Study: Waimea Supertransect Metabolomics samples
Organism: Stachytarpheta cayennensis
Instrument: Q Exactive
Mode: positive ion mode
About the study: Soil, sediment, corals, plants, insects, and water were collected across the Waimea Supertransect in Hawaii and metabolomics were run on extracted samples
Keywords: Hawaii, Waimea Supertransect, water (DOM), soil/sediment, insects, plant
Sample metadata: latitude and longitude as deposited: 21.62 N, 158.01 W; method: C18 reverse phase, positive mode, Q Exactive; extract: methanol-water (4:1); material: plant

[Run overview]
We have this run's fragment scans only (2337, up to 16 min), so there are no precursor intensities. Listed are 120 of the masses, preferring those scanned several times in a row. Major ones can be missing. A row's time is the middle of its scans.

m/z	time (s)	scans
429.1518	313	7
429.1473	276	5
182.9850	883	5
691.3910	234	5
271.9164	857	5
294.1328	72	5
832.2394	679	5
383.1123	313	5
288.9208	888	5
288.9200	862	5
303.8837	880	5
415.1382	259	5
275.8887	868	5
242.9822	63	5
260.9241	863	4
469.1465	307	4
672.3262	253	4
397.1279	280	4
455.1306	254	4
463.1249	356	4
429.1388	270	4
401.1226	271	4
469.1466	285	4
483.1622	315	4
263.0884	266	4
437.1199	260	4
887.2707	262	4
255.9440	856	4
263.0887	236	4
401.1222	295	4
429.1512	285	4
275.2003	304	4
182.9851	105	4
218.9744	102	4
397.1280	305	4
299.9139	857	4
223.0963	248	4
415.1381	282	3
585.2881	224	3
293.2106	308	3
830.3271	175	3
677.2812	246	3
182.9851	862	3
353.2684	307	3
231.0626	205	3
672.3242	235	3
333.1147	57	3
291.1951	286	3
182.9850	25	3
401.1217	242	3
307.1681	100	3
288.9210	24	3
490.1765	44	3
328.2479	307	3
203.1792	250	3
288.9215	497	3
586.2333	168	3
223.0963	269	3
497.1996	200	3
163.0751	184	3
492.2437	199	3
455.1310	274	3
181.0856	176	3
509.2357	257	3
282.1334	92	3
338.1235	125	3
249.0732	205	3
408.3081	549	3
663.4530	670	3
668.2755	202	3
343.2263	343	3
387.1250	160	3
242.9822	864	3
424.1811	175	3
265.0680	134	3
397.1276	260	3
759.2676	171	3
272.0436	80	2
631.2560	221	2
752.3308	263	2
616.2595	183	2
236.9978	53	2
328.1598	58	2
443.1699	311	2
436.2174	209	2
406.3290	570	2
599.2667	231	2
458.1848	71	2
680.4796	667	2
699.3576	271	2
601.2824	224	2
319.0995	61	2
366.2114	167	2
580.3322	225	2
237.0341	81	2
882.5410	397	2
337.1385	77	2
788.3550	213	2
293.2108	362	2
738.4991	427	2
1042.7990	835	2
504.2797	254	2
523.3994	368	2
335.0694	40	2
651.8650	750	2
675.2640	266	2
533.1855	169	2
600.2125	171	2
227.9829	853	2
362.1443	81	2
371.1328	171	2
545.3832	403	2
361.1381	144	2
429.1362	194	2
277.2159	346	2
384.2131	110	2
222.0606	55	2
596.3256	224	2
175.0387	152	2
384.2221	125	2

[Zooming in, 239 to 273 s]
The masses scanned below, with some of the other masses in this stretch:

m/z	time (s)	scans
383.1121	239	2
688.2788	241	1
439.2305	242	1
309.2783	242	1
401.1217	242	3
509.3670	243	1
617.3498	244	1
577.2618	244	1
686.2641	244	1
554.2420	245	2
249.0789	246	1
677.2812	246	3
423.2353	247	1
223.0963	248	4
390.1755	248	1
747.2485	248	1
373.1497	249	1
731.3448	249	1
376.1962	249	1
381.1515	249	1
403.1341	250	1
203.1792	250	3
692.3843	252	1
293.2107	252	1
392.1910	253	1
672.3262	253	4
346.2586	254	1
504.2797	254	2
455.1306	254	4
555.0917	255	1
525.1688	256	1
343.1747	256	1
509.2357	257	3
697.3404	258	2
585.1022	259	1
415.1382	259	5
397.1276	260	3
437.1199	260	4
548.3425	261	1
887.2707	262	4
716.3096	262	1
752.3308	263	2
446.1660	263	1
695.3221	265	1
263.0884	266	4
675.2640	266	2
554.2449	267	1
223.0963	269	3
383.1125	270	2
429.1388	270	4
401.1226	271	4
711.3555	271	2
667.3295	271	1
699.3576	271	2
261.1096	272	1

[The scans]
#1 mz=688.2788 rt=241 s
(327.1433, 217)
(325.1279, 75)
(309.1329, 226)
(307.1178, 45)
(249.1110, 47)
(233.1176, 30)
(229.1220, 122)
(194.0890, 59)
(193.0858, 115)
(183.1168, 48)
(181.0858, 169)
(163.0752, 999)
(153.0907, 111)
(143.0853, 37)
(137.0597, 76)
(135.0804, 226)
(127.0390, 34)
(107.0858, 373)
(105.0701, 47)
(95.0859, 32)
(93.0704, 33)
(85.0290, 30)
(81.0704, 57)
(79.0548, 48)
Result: Likely formula C31H42O16 ([M+NH4]+, ion C31H46NO16+). Estimated probability 0.94.
Assigned peaks: m/z 79.0548 C6H7+ | m/z 81.0704 C6H9+ | m/z 105.0701 C8H9+ | m/z 107.0858 C8H11+ | m/z 135.0804 C9H11O+ | m/z 137.0597 C8H9O2+ | m/z 153.0907 C9H13O2+ | m/z 163.0752 C10H11O2+ | m/z 181.0858 C10H13O3+ | m/z 183.1168 C14H15+ | m/z 193.0858 C11H13O3+ | m/z 229.1220 C15H17O2+ | m/z 307.1178 C16H19O6+ | m/z 309.1329 C16H21O6+ | m/z 325.1279 C16H21O7+ | m/z 327.1433 C16H23O7+

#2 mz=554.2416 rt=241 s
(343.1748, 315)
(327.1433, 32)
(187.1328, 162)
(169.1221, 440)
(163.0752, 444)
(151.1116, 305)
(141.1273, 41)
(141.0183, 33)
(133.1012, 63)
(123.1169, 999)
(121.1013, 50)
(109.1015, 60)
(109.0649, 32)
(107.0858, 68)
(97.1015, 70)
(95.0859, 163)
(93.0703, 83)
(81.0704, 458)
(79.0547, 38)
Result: Ranked ion formulas (unconfirmed): C27H40NO9S+, score 0.76. If C27H40NO9S+: peaks explained: 343.1748 C17H27O7+, 187.1328 C10H19O3+, 169.1221 C10H17O2+, 163.0752 C10H11O2+, 151.1116 C10H15O+, 141.1273 C9H17O+, 133.1012 C10H13+, 123.1169 C9H15+, 121.1013 C9H13+, 109.1015 C8H13+, 107.0858 C8H11+, 97.1015 C7H13+, 95.0859 C7H11+, 93.0703 C7H9+, 81.0704 C6H9+.

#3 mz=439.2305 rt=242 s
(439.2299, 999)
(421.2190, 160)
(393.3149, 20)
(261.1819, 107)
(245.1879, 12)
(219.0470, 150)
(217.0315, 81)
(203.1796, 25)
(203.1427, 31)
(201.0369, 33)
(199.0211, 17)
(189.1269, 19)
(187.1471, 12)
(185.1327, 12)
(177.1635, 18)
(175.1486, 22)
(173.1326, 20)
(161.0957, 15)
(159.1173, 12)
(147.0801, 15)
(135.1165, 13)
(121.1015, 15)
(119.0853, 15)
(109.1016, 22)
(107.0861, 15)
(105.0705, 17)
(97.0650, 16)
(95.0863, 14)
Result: Likely formula C21H36O8 ([M+Na]+, ion C21H36NaO8+). Estimated probability 0.95.
Assigned peaks: m/z 95.0863 C7H11+ | m/z 97.0650 C6H9O+ | m/z 105.0705 C8H9+ | m/z 107.0861 C8H11+ | m/z 109.1016 C8H13+ | m/z 119.0853 C9H11+ | m/z 121.1015 C9H13+ | m/z 135.1165 C10H15+ | m/z 147.0801 C10H11O+ | m/z 159.1173 C12H15+ | m/z 161.0957 C11H13O+ | m/z 173.1326 C13H17+ | m/z 175.1486 C13H19+ | m/z 177.1635 C13H21+ | m/z 185.1327 C14H17+ | m/z 189.1269 C13H17O+ | m/z 199.0211 C6H8NaO6+ | m/z 201.0369 C6H10NaO6+ | m/z 203.1427 C14H19O+ | m/z 203.1796 C15H23+ | m/z 217.0315 C6H10NaO7+ | m/z 219.0470 C6H12NaO7+ | m/z 245.1879 C15H26NaO+ | m/z 261.1819 C15H26NaO2+ | m/z 421.2190 C21H34NaO7+ (H2O lost) | m/z 439.2299 C21H36NaO8+ precursor

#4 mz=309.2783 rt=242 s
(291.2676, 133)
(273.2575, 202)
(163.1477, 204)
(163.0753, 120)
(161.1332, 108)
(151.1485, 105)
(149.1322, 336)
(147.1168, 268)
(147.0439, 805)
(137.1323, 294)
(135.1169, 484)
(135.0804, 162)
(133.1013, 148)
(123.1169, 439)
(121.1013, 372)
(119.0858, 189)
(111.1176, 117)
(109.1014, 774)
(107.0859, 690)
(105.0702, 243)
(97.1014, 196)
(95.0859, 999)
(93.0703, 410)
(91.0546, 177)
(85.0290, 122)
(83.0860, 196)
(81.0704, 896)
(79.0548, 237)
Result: Likely formula C20H36O2 ([M+H]+, ion C20H37O2+). Estimated probability 0.90.
Assigned peaks: m/z 79.0548 C6H7+ | m/z 81.0704 C6H9+ | m/z 83.0860 C6H11+ | m/z 85.0290 C4H5O2+ | m/z 91.0546 C7H7+ | m/z 93.0703 C7H9+ | m/z 95.0859 C7H11+ | m/z 97.1014 C7H13+ | m/z 105.0702 C8H9+ | m/z 107.0859 C8H11+ | m/z 109.1014 C8H13+ | m/z 111.1176 C8H15+ | m/z 119.0858 C9H11+ | m/z 121.1013 C9H13+ | m/z 123.1169 C9H15+ | m/z 133.1013 C10H13+ | m/z 135.0804 C9H11O+ | m/z 135.1169 C10H15+ | m/z 137.1323 C10H17+ | m/z 147.1168 C11H15+ | m/z 149.1322 C11H17+ | m/z 151.1485 C11H19+ | m/z 161.1332 C12H17+ | m/z 163.1477 C12H19+ | m/z 273.2575 C20H33+ (2 H2O lost) | m/z 291.2676 C20H35O+ (H2O lost)

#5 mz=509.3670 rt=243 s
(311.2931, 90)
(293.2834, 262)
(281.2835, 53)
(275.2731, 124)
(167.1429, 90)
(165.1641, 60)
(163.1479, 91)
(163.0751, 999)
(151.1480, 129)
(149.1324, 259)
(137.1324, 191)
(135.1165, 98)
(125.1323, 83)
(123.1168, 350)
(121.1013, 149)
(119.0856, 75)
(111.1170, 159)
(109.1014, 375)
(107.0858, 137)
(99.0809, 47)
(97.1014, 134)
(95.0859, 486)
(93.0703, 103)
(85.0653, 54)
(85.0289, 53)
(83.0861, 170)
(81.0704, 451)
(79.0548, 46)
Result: Small ions: 167.1429 C11H19O+, 165.1641 C12H21+, 163.1479 C12H19+, 151.1480 C11H19+, 149.1324 C11H17+, 137.1324 C10H17+, 135.1165 C10H15+, 125.1323 C9H17+, 123.1168 C9H15+, 121.1013 C9H13+, 119.0856 C9H11+, 111.1170 C8H15+, 109.1014 C8H13+, 107.0858 C8H11+, 97.1014 C7H13+, 95.0859 C7H11+, 93.0703 C7H9+, 85.0653 C5H9O+, 85.0289 C4H5O2+, 83.0861 C6H11+, 81.0704 C6H9+. Ranked ion formulas (unconfirmed): C26H53O9+, score 0.46.

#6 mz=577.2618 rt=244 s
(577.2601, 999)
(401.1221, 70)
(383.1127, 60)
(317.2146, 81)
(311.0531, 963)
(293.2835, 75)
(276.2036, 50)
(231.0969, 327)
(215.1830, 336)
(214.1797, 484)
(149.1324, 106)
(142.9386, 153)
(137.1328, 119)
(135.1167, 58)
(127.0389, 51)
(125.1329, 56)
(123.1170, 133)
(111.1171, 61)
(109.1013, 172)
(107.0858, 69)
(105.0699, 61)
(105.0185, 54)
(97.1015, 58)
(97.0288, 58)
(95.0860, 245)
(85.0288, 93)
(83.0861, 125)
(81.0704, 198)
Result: Small ions: 149.1324 C11H17+, 137.1328 C10H17+, 135.1167 C10H15+, 127.0389 C6H7O3+, 125.1329 C9H17+, 123.1170 C9H15+, 111.1171 C8H15+, 109.1013 C8H13+, 107.0858 C8H11+, 105.0699 C8H9+, 105.0185 C3H5O4+, 97.1015 C7H13+, 97.0288 C5H5O2+, 95.0860 C7H11+, 85.0288 C4H5O2+, 81.0704 C6H9+.

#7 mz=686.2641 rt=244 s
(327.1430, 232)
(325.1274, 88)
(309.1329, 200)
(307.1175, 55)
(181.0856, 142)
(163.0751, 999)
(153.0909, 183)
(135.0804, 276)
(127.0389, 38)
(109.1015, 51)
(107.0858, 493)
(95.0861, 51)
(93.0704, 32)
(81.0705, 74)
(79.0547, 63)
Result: Likely formula C31H40O16 ([M+NH4]+, ion C31H44NO16+). Estimated probability 0.91.
Assigned peaks: m/z 79.0547 C6H7+ | m/z 81.0705 C6H9+ | m/z 95.0861 C7H11+ | m/z 107.0858 C8H11+ | m/z 109.1015 C8H13+ | m/z 135.0804 C9H11O+ | m/z 153.0909 C9H13O2+ | m/z 163.0751 C10H11O2+ | m/z 181.0856 C10H13O3+ | m/z 307.1175 C16H19O6+ | m/z 309.1329 C16H21O6+ | m/z 325.1274 C16H21O7+

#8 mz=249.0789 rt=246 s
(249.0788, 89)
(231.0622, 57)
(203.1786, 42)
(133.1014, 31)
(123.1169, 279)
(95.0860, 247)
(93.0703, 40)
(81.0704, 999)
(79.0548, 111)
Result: Ranked ion formulas (unconfirmed): C10H17O5S+, score 0.66; C13H14ClN2O+, score 0.14. The first would be C10H16O5S as [M+H]+. If C10H17O5S+: fragment formulas: 123.1169 C9H15+, 95.0860 C7H11+, 93.0703 C7H9+, 81.0704 C6H9+, 79.0548 C6H7+.

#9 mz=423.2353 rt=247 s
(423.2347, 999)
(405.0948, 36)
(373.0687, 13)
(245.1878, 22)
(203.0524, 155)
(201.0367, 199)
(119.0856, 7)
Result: Likely formula C21H36O7 ([M+Na]+, ion C21H36NaO7+). Estimated probability 0.99.
Assigned peaks: m/z 201.0367 C6H10NaO6+ | m/z 203.0524 C6H12NaO6+ | m/z 245.1878 C15H26NaO+ | m/z 423.2347 C21H36NaO7+ precursor

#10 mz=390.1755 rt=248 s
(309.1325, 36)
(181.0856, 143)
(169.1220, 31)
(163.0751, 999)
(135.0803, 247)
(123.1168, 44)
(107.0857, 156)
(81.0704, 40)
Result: Ion formula C17H28NO9+; adduct and structure open. Estimated probability 0.99.
Assigned peaks: m/z 107.0857 C8H11+ | m/z 123.1168 C9H15+ | m/z 135.0803 C9H11O+ | m/z 163.0751 C10H11O2+ | m/z 181.0856 C10H13O3+

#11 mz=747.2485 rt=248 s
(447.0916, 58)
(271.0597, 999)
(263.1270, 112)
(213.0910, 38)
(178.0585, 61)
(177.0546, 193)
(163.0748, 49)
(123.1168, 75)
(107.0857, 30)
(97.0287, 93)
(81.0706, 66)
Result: Small ions: 123.1168 C9H15+, 97.0287 C5H5O2+.

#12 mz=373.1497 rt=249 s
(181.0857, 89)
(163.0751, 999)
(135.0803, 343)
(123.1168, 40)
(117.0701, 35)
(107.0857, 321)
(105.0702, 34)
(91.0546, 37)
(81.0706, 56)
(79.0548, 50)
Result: Likely formula C17H24O9 ([M+H]+, ion C17H25O9+). Estimated probability 0.94.
Assigned peaks: m/z 79.0548 C6H7+ | m/z 81.0706 C6H9+ | m/z 107.0857 C8H11+ | m/z 123.1168 C9H15+ | m/z 135.0803 C9H11O+ | m/z 163.0751 C10H11O2+ | m/z 181.0857 C10H13O3+

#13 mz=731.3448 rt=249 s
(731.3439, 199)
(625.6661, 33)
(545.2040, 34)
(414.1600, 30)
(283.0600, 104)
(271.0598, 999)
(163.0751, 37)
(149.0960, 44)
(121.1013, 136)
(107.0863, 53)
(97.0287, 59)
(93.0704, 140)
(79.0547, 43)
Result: Small ions: 121.1013 C9H13+, 97.0287 C5H5O2+, 93.0704 C7H9+.

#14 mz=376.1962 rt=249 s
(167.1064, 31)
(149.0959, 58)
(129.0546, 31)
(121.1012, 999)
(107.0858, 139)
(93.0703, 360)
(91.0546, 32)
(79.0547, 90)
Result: Likely formula C17H26O8 ([M+NH4]+, ion C17H30NO8+). Estimated probability 0.98.
Assigned peaks: m/z 79.0547 C6H7+ | m/z 93.0703 C7H9+ | m/z 107.0858 C8H11+ | m/z 121.1012 C9H13+ | m/z 149.0959 C10H13O+

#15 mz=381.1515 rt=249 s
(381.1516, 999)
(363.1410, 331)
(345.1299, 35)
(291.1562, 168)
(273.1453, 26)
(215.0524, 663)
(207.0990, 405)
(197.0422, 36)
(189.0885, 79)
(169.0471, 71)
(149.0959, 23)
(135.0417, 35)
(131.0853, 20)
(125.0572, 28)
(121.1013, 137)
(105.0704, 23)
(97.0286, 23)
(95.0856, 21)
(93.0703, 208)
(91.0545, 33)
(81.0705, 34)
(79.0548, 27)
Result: Elutes with scan 14, and the two masses fit one molecule, C17H26O8, as [M+NH4]+ there and [M+Na]+ here. That would make the ion C17H26NaO8+.
Assigned peaks: m/z 79.0548 C6H7+ | m/z 81.0705 C6H9+ | m/z 91.0545 C7H7+ | m/z 93.0703 C7H9+ | m/z 121.1013 C9H13+ | m/z 125.0572 C5H10NaO2+ | m/z 135.0417 C6H8NaO2+ | m/z 169.0471 C6H10NaO4+ | m/z 189.0885 C10H14NaO2+ | m/z 197.0422 C7H10NaO5+ | m/z 207.0990 C10H16NaO3+ | m/z 215.0524 C7H12NaO6+ | m/z 291.1562 C15H24NaO4+ (C2H2O4 lost) | m/z 363.1410 C17H24NaO7+ (H2O lost) | m/z 381.1516 C17H26NaO8+ precursor

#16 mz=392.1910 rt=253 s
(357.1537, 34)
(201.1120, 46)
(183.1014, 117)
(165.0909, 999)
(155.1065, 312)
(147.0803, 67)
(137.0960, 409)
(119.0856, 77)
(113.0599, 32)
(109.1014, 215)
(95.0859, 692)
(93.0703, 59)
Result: Likely formula C17H26O9 ([M+NH4]+, ion C17H30NO9+). Estimated probability 0.86.
Assigned peaks: m/z 93.0703 C7H9+ | m/z 95.0859 C7H11+ | m/z 109.1014 C8H13+ | m/z 119.0856 C9H11+ | m/z 137.0960 C9H13O+ | m/z 147.0803 C10H11O+ | m/z 155.1065 C9H15O2+ | m/z 165.0909 C10H13O2+ | m/z 183.1014 C10H15O3+ | m/z 201.1120 C10H17O4+

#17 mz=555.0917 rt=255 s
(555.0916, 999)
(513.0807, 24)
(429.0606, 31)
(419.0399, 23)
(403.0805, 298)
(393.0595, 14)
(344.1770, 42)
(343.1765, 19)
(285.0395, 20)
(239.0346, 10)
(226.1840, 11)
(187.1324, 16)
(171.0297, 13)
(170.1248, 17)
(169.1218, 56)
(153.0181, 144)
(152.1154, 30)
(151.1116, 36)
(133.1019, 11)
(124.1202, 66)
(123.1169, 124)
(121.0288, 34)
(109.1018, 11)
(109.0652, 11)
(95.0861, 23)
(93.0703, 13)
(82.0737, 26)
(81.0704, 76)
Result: Likely formula C30H18O11 ([M+H]+, ion C30H19O11+). Estimated probability 0.88.
Structure candidates for C30H18O11 [M+H]+, most likely first: O=c1cc(-c2ccc(O)c(O)c2-c2c(O)cc(O)c3c(=O)cc(-c4ccc(O)cc4)oc23)oc2cc(O)cc(O)c12 (11%) | something else (89%)
Assigned peaks: m/z 121.0288 C7H5O2+ | m/z 153.0181 C7H5O4+ | m/z 171.0297 C7H7O5+ | m/z 285.0395 C15H9O6+ | m/z 403.0805 C23H15O7+ | m/z 429.0606 C24H13O8+ | m/z 513.0807 C28H17O10+ (C2H2O lost) | m/z 555.0916 C30H19O11+ precursor

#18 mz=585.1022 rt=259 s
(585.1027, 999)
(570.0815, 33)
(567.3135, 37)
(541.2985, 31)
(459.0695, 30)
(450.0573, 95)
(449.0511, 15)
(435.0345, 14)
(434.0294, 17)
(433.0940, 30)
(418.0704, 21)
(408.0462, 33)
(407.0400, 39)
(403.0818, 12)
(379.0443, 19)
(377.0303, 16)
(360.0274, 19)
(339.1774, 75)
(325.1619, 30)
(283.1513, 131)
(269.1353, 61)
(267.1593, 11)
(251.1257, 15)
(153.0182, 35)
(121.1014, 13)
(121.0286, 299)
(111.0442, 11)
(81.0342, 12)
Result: Ion formula probably C31H21O12+.

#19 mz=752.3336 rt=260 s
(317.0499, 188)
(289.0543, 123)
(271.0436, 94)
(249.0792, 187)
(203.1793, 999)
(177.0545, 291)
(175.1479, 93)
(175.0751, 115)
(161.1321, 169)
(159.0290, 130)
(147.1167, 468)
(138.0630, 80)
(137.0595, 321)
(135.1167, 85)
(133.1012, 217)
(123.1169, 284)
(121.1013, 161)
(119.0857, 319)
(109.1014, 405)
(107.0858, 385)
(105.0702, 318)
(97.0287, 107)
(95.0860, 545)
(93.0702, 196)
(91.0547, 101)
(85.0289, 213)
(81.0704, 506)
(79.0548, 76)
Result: Likely formula C33H50O18 ([M+NH4]+, ion C33H54NO18+). Estimated probability 0.89. Likely class: Prenol lipids.
Assigned peaks: m/z 79.0548 C6H7+ | m/z 81.0704 C6H9+ | m/z 85.0289 C4H5O2+ | m/z 91.0547 C7H7+ | m/z 93.0702 C7H9+ | m/z 95.0860 C7H11+ | m/z 97.0287 C5H5O2+ | m/z 105.0702 C8H9+ | m/z 107.0858 C8H11+ | m/z 109.1014 C8H13+ | m/z 119.0857 C9H11+ | m/z 121.1013 C9H13+ | m/z 123.1169 C9H15+ | m/z 133.1012 C10H13+ | m/z 135.1167 C10H15+ | m/z 137.0595 C8H9O2+ | m/z 147.1167 C11H15+ | m/z 159.0290 C6H7O5+ | m/z 161.1321 C12H17+ | m/z 175.0751 C11H11O2+ | m/z 175.1479 C13H19+ | m/z 177.0545 C10H9O3+ | m/z 203.1793 C15H23+ | m/z 249.0792 C16H11NO2+• | m/z 317.0499 C12H13O10+

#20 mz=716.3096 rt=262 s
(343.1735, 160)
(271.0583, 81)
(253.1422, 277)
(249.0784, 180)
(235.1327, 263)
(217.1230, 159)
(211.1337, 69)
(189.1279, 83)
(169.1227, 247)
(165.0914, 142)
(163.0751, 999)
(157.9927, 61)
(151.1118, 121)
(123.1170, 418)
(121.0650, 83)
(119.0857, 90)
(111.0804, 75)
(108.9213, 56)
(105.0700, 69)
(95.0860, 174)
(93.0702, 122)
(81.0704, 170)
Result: Small ions: 169.1227 C10H17O2+, 165.0914 C10H13O2+, 151.1118 C10H15O+, 123.1170 C9H15+, 121.0650 C8H9O+, 119.0857 C9H11+, 111.0804 C7H11O+, 105.0700 C8H9+, 95.0860 C7H11+, 93.0702 C7H9+, 81.0704 C6H9+.

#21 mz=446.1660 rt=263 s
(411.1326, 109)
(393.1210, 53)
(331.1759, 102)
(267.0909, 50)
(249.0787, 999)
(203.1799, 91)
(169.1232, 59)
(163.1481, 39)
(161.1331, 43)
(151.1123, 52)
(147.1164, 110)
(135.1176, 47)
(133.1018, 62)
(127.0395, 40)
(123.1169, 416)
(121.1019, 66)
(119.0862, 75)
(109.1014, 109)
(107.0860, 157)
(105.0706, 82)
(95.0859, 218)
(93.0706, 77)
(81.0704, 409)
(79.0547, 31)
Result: Small ions: 151.1123 C10H15O+, 133.1018 C10H13+, 123.1169 C9H15+, 109.1014 C8H13+, 107.0860 C8H11+, 95.0859 C7H11+, 81.0704 C6H9+.

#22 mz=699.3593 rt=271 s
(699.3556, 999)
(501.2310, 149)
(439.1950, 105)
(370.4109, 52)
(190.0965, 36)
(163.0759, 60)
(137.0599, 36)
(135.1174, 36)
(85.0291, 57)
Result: Small ions: 137.0599 C8H9O2+, 135.1174 C10H15+.

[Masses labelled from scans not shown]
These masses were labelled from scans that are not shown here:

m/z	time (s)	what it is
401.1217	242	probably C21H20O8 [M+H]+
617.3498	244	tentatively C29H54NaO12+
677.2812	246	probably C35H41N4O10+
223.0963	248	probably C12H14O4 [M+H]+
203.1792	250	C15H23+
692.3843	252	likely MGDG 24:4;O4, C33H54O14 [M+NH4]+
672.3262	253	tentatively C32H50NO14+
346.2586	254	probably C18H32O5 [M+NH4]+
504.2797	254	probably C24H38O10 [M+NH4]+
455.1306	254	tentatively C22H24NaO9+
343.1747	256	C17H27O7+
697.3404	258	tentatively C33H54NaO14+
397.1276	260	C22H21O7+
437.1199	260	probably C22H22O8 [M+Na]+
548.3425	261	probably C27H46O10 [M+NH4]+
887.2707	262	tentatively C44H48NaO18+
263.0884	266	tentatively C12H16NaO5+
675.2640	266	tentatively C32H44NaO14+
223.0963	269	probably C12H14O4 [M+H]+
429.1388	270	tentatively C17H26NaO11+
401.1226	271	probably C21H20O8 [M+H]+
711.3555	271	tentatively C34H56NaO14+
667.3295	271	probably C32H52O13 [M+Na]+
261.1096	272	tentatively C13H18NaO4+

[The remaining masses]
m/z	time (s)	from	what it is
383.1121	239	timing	probably [M+H-H2O]+ of the molecule that gives 401.1217 (C21H20O8)
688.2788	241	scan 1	probably C31H42O16 [M+NH4]+
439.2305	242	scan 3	probably C21H36O8 [M+Na]+
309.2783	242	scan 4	probably C20H36O2 [M+H]+
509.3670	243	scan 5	not assigned
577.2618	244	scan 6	not assigned
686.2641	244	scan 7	probably C31H40O16 [M+NH4]+
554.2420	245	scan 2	not assigned
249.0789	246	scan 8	not assigned
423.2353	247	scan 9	probably C21H36O7 [M+Na]+
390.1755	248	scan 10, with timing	probably [M+NH4]+ of the molecule that gives 373.1497 (C17H24O9)
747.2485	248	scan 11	not assigned
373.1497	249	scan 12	probably C17H24O9 [M+H]+
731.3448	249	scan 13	not assigned
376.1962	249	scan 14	probably C17H26O8 [M+NH4]+
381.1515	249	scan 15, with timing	probably [M+Na]+ of the molecule that gives 376.1962 (C17H26O8)
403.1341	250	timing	probably [M+2Na-H]+ of the molecule that gives 376.1962 (C17H26O8)
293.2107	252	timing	probably [M+H-2H2O]+ of the molecule that gives 346.2586 (C18H32O5)
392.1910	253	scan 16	probably C17H26O9 [M+NH4]+
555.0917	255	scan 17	probably C30H18O11 [M+H]+
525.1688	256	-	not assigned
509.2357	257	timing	probably [M+Na]+ of the molecule that gives 504.2797 (C24H38O10)
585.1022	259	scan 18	tentatively C31H21O12+
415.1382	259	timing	probably [M+H]+ of the molecule that gives 437.1199 (C22H22O8)
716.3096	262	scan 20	not assigned
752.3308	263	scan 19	probably C33H50O18 [M+NH4]+
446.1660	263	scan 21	not assigned
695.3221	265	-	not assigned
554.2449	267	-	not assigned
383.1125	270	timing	probably [M+H-H2O]+ of the molecule that gives 401.1226 (C21H20O8)
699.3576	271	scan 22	not assigned

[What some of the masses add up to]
- At 242 s, 2 masses probably come from one molecule, C21H20O8: 401.1217 [M+H]+ and 383.1121 [M+H-H2O]+.
- At 249 s, 2 masses probably come from one molecule, C17H24O9: 373.1497 [M+H]+ and 390.1755 [M+NH4]+.
- At 249 s, 3 masses probably come from one molecule, C17H26O8: 376.1962 [M+NH4]+, 381.1515 [M+Na]+ and 403.1341 [M+2Na-H]+.
- At 254 s, 2 masses probably come from one molecule, C18H32O5: 346.2586 [M+NH4]+ and 293.2107 [M+H-2H2O]+.
- At 254 s, 2 masses probably come from one molecule, C24H38O10: 504.2797 [M+NH4]+ and 509.2357 [M+Na]+.
- At 260 s, 2 masses probably come from one molecule, C22H22O8: 437.1199 [M+Na]+ and 415.1382 [M+H]+.
- At 271 s, 2 masses probably come from one molecule, C21H20O8: 401.1226 [M+H]+ and 383.1125 [M+H-H2O]+.